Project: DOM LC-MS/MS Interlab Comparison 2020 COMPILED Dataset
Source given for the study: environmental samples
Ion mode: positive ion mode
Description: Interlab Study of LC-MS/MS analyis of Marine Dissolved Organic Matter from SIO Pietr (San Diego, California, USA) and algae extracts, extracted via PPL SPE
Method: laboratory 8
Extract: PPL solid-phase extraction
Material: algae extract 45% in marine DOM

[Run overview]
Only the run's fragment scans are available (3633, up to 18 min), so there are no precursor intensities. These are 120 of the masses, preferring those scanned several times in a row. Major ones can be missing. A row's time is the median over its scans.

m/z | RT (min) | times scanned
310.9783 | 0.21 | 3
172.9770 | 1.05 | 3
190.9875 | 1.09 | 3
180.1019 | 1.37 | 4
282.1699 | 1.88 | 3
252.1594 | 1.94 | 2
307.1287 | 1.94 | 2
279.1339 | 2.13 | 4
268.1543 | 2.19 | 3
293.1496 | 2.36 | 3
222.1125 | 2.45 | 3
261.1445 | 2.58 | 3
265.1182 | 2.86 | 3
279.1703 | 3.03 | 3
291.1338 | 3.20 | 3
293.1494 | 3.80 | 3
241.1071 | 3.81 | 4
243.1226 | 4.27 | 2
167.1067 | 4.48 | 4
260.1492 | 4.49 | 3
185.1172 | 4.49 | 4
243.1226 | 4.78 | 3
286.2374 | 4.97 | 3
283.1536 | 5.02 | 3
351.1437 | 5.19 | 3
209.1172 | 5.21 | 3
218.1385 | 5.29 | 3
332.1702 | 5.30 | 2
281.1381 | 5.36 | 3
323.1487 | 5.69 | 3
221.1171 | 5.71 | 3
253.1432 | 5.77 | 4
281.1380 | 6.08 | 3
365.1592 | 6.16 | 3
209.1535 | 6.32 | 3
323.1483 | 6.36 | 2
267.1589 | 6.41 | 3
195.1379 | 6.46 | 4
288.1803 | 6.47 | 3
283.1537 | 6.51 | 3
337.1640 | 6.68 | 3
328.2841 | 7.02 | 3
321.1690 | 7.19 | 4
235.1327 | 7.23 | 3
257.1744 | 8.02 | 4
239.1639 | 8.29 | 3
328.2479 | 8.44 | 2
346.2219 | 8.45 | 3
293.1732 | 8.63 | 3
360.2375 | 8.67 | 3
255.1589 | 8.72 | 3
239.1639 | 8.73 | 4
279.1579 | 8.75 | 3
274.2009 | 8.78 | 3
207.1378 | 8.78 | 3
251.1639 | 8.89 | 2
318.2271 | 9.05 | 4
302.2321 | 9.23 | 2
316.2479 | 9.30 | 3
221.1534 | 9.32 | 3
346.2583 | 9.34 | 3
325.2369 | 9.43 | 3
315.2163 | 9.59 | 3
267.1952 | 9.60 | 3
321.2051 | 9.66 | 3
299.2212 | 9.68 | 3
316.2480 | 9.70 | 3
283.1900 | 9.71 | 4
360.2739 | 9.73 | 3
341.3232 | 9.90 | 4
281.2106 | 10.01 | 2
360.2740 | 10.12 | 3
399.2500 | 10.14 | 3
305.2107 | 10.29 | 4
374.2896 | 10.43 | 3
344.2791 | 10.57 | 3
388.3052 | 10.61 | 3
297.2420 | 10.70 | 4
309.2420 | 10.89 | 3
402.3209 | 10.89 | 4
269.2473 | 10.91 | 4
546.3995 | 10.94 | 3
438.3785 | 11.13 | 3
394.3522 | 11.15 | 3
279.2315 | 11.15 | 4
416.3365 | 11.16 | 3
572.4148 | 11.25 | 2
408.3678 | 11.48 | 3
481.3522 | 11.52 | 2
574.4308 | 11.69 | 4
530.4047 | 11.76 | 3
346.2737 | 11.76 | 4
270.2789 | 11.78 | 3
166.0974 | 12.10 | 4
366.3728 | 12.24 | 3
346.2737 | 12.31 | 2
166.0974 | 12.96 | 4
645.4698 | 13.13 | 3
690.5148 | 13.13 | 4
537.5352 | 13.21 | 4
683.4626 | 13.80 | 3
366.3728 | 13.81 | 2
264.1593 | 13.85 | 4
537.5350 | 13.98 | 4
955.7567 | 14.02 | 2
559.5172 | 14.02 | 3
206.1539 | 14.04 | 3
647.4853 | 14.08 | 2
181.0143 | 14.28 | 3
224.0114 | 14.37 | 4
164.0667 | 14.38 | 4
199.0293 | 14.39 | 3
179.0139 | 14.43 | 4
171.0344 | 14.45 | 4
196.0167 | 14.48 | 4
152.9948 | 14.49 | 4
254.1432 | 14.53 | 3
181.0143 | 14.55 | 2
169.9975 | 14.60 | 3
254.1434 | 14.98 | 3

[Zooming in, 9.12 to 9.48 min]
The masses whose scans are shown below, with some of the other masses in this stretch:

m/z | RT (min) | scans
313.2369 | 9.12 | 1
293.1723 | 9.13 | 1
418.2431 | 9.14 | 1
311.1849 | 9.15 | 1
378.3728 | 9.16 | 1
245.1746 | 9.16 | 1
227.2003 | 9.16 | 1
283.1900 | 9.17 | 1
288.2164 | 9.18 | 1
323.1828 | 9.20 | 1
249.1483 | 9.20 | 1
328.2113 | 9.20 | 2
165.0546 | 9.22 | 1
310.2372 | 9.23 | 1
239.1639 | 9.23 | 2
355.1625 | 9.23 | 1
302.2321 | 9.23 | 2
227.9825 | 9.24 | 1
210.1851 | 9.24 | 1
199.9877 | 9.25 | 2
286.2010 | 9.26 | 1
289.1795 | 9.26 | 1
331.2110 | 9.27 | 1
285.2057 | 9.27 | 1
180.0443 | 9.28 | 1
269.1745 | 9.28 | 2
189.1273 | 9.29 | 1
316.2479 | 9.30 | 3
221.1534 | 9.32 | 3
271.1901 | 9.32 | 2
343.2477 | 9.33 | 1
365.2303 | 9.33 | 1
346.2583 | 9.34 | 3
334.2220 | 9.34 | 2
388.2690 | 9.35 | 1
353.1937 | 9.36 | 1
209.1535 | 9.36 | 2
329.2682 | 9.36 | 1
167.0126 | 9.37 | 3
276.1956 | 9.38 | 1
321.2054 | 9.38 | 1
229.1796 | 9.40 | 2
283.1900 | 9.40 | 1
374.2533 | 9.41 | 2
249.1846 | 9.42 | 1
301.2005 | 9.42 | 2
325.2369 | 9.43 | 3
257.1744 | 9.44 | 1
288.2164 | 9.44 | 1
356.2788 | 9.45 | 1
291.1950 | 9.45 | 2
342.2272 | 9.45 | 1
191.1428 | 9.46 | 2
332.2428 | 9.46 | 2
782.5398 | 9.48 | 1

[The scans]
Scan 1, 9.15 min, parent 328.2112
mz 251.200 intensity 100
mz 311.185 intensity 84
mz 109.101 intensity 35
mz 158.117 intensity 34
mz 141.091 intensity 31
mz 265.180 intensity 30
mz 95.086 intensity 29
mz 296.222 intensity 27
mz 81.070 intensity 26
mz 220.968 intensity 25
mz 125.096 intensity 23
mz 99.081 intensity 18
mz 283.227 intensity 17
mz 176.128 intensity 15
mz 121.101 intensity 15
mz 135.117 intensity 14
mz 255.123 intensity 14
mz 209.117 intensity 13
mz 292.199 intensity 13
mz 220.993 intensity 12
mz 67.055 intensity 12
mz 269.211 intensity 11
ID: Tentative composition C17H30NO5+. Estimated probability 0.80.

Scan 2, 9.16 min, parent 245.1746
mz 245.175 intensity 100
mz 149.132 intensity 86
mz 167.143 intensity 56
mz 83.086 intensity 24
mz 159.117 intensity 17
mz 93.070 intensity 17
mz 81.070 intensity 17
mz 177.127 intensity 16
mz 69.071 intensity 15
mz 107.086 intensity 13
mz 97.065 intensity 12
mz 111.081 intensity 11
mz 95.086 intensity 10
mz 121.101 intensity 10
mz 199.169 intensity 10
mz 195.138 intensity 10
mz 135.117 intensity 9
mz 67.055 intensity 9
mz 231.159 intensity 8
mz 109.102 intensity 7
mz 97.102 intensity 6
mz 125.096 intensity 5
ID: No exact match. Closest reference: Dodecanedioic acid, O=C(O)CCCCCCCCCCC(=O)O ([M+H]+ 231.1591), shifted by +14.0157 (+CH2). That gives C13H24O4 ([M+H]+). Suggests one more CH2 (methylated form or homolog).

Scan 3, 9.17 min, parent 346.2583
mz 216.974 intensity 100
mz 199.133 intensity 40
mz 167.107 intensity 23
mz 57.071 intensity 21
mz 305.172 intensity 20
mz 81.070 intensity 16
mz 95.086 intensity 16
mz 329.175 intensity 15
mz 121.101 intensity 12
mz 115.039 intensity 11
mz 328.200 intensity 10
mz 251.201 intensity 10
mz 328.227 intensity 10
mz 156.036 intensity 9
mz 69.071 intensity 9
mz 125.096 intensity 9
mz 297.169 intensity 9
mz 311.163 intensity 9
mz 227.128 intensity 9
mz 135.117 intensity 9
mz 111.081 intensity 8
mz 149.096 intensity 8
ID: Tentative composition C18H36NO5+.

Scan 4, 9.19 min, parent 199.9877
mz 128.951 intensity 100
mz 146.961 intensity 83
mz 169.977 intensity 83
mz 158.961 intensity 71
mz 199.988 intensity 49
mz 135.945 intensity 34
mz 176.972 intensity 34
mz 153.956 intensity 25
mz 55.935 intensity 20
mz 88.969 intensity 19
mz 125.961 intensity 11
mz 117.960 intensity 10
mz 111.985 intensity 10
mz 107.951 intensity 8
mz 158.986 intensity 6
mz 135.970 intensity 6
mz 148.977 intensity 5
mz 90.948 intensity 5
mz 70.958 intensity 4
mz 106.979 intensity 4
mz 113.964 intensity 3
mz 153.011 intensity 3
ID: Likely inorganic or metal-containing ion. Estimated probability 0.80.

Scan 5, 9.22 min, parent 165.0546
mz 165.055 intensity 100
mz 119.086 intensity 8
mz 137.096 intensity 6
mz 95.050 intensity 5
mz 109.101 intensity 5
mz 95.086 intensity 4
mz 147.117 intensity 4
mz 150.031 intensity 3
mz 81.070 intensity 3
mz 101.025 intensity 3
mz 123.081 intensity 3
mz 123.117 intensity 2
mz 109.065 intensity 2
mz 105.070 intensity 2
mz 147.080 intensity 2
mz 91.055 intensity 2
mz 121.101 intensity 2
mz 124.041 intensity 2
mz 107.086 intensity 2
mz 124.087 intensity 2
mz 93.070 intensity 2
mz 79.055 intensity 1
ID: Ion formula C9H9O3+; adduct and structure open.

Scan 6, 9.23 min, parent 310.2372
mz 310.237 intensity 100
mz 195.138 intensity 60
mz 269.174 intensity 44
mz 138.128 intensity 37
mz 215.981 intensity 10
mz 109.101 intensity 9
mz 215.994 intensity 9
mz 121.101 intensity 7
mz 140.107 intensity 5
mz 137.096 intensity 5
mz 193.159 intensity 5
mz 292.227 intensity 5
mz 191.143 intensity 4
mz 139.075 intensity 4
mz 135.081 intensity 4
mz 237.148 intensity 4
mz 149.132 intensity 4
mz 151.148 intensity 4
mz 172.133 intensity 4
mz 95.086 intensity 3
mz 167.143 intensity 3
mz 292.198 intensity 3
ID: Tentative composition C18H32NO3+. This scan alone may not settle the call. Estimated probability 0.85.

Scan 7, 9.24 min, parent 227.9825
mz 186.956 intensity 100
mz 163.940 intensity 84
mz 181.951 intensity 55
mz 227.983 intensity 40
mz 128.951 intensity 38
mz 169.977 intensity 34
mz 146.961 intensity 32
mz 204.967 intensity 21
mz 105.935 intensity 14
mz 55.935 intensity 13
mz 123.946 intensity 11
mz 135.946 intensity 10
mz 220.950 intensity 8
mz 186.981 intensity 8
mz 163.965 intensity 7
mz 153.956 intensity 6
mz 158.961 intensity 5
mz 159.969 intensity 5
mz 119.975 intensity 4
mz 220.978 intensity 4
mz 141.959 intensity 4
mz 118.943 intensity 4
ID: Likely inorganic or metal-containing ion. Estimated probability 0.80.

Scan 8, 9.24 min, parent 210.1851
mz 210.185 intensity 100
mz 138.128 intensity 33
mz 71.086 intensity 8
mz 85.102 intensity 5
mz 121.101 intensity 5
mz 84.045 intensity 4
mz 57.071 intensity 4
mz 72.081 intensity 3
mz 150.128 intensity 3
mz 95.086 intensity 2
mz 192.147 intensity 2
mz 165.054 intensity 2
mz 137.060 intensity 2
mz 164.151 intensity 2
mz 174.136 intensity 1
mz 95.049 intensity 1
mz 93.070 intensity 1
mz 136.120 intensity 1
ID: Assigned ions: 138.128 C9H16N+, 121.101 C9H13+, 85.102 C6H13+, 84.045 C4H6NO+, 71.086 C5H11+, 57.071 C4H9+. Ion formula C13H24NO+; adduct and structure open. Estimated probability 0.96.

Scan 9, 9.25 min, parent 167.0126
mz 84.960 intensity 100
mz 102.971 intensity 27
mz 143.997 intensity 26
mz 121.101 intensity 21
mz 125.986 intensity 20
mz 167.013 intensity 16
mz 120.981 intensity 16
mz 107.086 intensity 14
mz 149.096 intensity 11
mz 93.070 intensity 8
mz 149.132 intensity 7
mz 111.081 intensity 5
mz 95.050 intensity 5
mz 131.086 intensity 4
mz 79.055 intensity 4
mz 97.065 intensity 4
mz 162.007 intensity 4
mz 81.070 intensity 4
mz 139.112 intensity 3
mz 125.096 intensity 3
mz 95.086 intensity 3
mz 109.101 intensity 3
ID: Likely inorganic or metal-containing ion. This scan alone may not settle the call. Estimated probability 0.78.

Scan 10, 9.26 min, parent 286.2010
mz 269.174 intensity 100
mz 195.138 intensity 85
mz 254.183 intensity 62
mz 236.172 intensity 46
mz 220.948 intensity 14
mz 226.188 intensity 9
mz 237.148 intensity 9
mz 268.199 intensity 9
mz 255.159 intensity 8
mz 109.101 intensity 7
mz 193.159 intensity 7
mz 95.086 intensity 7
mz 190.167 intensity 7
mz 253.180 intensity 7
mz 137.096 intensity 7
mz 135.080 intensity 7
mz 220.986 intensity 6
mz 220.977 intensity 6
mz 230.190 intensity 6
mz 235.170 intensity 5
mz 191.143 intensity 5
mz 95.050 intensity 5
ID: Assigned product ions: 269.174 C15H25O4+, 255.159 C14H23O4+, 237.148 C14H21O3+, 195.138 C12H19O2+, 193.159 C13H21O+, 109.101 C8H13+. C15H28NO4+; most likely C15H24O4 as [M+NH4]+. No structure assigned. Estimated probability 0.95.

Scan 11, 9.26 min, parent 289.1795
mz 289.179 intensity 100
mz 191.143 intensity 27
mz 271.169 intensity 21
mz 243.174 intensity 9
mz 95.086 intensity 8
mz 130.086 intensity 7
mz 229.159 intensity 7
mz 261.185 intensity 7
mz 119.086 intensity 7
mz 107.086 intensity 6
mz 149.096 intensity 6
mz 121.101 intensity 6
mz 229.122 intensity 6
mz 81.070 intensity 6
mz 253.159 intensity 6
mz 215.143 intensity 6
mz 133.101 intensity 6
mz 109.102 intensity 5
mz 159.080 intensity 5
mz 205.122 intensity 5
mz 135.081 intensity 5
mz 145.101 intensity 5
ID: Ion formula C18H25O3+; adduct and structure open. Estimated probability 1.00.
Candidates, with the chance of each: CC(C=CC1(O)C(C)=C(C(C)C)C(=O)CC1(C)C)=CC(=O)O as [M+H-H2O]+ (0.06) | Hynapene B, CC1=C(C=CC=CC(=O)O)C2C(C)CC(C)CC2CC1=O as [M+H]+ (0.04) | other (0.90)

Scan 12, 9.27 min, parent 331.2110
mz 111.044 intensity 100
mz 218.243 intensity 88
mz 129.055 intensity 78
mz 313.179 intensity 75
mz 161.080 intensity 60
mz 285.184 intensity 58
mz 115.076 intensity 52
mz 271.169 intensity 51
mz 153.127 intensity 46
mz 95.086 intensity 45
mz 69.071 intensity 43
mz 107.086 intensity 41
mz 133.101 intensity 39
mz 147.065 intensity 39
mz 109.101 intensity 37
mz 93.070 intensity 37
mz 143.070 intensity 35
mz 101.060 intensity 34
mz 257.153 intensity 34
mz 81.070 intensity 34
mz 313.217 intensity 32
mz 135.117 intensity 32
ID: Peaks explained: 161.080 C7H13O4+, 153.127 C10H17O+, 129.055 C6H9O3+, 115.076 C6H11O2+, 111.044 C6H7O2+, 95.086 C7H11+. C17H31O6+; most likely C17H30O6 as [M+H]+. No structure assigned. Estimated probability 0.90. Likely class: Fatty Acyls.

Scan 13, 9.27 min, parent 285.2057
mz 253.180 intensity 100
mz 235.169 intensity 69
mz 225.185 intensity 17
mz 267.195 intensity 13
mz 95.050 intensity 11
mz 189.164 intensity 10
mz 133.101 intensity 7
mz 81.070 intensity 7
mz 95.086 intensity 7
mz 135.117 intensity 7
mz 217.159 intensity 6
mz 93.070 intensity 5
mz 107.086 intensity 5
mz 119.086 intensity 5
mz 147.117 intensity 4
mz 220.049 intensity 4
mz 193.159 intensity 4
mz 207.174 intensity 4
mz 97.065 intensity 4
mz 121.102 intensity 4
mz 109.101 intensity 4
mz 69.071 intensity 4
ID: C16H29O4+; most likely C16H28O4 as [M+H]+. No structure assigned. Estimated probability 0.95.

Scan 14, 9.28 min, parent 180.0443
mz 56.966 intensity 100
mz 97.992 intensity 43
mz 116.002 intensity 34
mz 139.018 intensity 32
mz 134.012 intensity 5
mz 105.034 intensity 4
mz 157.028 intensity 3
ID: Reads as calcium adduct ion (CaC6H10N3O+). Estimated probability 0.90.

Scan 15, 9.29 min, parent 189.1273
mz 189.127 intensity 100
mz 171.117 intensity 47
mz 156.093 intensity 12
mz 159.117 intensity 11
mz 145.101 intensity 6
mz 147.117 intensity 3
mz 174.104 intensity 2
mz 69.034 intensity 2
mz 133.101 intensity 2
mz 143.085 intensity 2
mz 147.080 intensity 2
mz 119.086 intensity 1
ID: Ion formula C13H17O+; adduct and structure open. Estimated probability 1.00.

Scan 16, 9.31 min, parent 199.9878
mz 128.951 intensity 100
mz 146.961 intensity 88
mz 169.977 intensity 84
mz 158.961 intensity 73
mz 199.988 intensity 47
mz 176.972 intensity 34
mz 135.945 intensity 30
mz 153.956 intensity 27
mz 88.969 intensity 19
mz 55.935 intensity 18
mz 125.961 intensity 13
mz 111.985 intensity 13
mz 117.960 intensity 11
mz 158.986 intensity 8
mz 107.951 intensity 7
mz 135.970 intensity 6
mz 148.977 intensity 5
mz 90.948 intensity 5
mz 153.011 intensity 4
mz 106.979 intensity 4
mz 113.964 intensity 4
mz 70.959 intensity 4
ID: Likely inorganic or metal-containing ion. Estimated probability 0.80.

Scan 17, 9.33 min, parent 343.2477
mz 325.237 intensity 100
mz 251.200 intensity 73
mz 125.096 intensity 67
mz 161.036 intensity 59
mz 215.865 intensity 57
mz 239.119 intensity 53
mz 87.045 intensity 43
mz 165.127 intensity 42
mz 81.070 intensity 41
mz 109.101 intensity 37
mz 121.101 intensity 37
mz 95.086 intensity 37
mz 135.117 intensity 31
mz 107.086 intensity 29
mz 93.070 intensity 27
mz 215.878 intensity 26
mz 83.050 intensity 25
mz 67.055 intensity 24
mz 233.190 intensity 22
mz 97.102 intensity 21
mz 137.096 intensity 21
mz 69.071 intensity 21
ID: Fragment formulas: 325.237 C19H33O4+, 251.200 C16H27O2+, 165.127 C11H17O+, 125.096 C8H13O+, 87.045 C4H7O2+, 81.070 C6H9+. Ion formula C19H35O5+; adduct and structure open. Estimated probability 0.98.

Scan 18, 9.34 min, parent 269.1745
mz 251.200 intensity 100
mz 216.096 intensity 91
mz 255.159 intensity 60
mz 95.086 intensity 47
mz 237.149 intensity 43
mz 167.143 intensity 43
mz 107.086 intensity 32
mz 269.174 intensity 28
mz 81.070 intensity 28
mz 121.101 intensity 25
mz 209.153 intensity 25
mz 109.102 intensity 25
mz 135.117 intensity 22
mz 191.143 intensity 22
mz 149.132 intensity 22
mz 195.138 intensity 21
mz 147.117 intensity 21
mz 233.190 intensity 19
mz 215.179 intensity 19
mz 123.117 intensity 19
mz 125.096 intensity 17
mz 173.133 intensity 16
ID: Ion formula C15H25O4+; adduct and structure open. Estimated probability 0.96.

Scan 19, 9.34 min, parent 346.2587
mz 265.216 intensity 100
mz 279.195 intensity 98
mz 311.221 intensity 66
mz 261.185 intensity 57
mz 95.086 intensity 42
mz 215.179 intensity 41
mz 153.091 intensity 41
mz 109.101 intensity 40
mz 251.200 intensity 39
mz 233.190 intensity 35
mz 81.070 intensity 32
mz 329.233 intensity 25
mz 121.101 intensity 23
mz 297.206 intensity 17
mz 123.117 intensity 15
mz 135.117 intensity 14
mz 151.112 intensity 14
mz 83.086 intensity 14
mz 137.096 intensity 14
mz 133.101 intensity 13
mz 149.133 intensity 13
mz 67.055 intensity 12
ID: Ion formula C18H36NO5+; adduct and structure open. Estimated probability 1.00.

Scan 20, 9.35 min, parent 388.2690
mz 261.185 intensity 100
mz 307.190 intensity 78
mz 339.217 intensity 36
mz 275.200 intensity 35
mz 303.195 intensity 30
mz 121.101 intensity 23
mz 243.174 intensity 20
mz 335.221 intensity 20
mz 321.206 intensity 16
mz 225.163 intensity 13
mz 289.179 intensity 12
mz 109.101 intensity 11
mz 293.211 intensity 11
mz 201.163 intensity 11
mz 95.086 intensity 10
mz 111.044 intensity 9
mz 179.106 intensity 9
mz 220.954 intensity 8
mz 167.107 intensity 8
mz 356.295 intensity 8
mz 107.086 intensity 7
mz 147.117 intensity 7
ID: Fragments: 339.217 C19H31O5+, 307.190 C18H27O4+, 303.195 C19H27O3+, 275.200 C18H27O2+, 261.185 C17H25O2+, 121.101 C9H13+. C20H38NO6+; most likely C20H34O6 as [M+NH4]+. No structure assigned. Estimated probability 0.96.

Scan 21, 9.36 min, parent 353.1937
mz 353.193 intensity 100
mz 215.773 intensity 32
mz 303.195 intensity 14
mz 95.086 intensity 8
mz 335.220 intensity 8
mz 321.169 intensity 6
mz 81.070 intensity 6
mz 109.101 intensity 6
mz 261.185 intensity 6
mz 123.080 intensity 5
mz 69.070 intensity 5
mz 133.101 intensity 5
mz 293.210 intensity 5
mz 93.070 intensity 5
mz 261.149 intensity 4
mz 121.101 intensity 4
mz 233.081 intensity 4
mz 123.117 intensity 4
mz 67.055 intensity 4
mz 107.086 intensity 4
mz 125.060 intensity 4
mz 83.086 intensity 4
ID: Ion formula C17H30NaO6+; adduct and structure open. This ion alone may not settle the call. Estimated probability 0.92.

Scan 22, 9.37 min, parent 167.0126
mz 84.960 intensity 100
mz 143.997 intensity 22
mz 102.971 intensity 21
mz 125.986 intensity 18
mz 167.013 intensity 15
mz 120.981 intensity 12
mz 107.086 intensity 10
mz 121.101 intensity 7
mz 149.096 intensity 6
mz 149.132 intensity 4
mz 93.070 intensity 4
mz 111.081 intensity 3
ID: Likely inorganic or metal-containing ion. Estimated probability 0.80.

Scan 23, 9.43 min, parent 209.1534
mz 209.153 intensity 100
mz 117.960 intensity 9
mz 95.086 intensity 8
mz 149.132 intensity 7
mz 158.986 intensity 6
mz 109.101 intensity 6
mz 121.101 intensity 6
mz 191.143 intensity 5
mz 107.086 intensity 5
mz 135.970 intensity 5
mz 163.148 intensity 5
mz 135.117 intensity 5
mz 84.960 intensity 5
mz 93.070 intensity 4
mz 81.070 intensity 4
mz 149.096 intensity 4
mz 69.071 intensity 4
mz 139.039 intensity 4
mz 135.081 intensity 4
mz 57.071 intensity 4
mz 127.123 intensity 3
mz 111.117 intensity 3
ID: Ion formula C13H21O2+; adduct and structure open. Estimated probability 1.00.
Candidates for C13H22O3 [M+H-H2O]+, with the chance of each: 2-(6-hydroxy-6-methyloctyl)-2H-furan-5-one, CCC(C)(O)CCCCCC1C=CC(=O)O1 (0.07) | CC(C)(O)CCCCCCC1C=CC(=O)O1 (in silico) (0.05) | other (0.88)

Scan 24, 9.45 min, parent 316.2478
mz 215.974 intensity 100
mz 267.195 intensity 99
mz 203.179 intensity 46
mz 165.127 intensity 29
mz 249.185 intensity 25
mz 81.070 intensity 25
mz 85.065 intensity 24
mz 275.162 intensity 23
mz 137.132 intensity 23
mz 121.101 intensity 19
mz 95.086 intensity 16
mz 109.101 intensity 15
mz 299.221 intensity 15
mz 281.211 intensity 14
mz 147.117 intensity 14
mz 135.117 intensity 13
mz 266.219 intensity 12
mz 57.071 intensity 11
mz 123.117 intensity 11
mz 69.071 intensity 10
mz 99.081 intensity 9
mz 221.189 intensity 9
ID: C17H34NO4+; most likely C17H30O4 as [M+NH4]+. No structure assigned. Estimated probability 0.92.

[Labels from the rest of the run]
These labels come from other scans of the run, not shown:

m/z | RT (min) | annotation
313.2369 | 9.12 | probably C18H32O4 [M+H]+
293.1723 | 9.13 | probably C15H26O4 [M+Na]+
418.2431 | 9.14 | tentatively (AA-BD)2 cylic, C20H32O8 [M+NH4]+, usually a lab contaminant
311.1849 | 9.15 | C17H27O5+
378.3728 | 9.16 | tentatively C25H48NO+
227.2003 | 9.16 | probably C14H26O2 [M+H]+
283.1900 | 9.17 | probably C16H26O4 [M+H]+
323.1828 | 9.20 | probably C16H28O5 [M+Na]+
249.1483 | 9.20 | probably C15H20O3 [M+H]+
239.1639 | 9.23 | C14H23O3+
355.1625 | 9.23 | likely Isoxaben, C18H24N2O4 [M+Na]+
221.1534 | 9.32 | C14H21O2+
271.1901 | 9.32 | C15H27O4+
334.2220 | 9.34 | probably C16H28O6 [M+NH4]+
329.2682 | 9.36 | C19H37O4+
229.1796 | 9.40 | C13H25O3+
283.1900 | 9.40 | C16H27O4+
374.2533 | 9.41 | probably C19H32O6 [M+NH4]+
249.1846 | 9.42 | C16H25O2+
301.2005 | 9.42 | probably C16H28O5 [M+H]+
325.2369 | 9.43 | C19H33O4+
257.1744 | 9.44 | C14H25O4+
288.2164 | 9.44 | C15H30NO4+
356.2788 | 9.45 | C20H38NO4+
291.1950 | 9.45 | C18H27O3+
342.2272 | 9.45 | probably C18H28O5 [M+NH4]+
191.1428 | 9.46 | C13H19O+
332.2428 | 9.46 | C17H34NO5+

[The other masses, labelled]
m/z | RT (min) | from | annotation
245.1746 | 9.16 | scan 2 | probably C13H24O4 [M+H]+
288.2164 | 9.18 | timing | probably [M+NH4]+ of the molecule that gives 293.1723 (C15H26O4)
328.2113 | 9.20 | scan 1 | tentatively C17H30NO5+
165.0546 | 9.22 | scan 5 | probably C9H9O3+
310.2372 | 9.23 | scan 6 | tentatively C18H32NO3+
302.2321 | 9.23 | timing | probably [M+NH4]+ of the molecule that gives 285.2057 (C16H28O4)
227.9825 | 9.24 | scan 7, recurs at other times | probably an inorganic or metal-containing ion (perhaps background, or a peak's tail)
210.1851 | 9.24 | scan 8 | C13H24NO+
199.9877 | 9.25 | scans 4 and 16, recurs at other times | probably an inorganic or metal-containing ion (perhaps background, or a peak's tail)
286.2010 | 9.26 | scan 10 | probably C15H24O4 [M+NH4]+
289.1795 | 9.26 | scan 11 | C18H25O3+
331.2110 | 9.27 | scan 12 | probably C17H30O6 [M+H]+
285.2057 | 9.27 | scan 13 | probably C16H28O4 [M+H]+
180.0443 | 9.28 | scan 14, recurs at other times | probably a calcium adduct ion (perhaps background, or a peak's tail)
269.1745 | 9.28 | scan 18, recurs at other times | C15H25O4+ (perhaps background, or a peak's tail)
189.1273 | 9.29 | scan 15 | C13H17O+
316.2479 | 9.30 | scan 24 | probably C17H30O4 [M+NH4]+
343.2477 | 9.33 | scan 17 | C19H35O5+
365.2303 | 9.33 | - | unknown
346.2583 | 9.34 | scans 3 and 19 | tentatively C18H36NO5+
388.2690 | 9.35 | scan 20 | probably C20H34O6 [M+NH4]+
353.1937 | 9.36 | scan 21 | probably C17H30NaO6+
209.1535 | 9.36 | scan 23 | C13H21O2+
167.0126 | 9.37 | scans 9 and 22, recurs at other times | probably an inorganic or metal-containing ion (perhaps background, or a peak's tail)
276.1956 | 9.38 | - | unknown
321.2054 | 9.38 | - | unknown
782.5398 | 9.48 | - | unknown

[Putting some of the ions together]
- At 9.13 min, 2 masses probably come from one molecule, C15H26O4: 293.1723 [M+Na]+ and 288.2164 [M+NH4]+.
- At 9.27 min, 2 masses probably come from one molecule, C16H28O4: 285.2057 [M+H]+ and 302.2321 [M+NH4]+.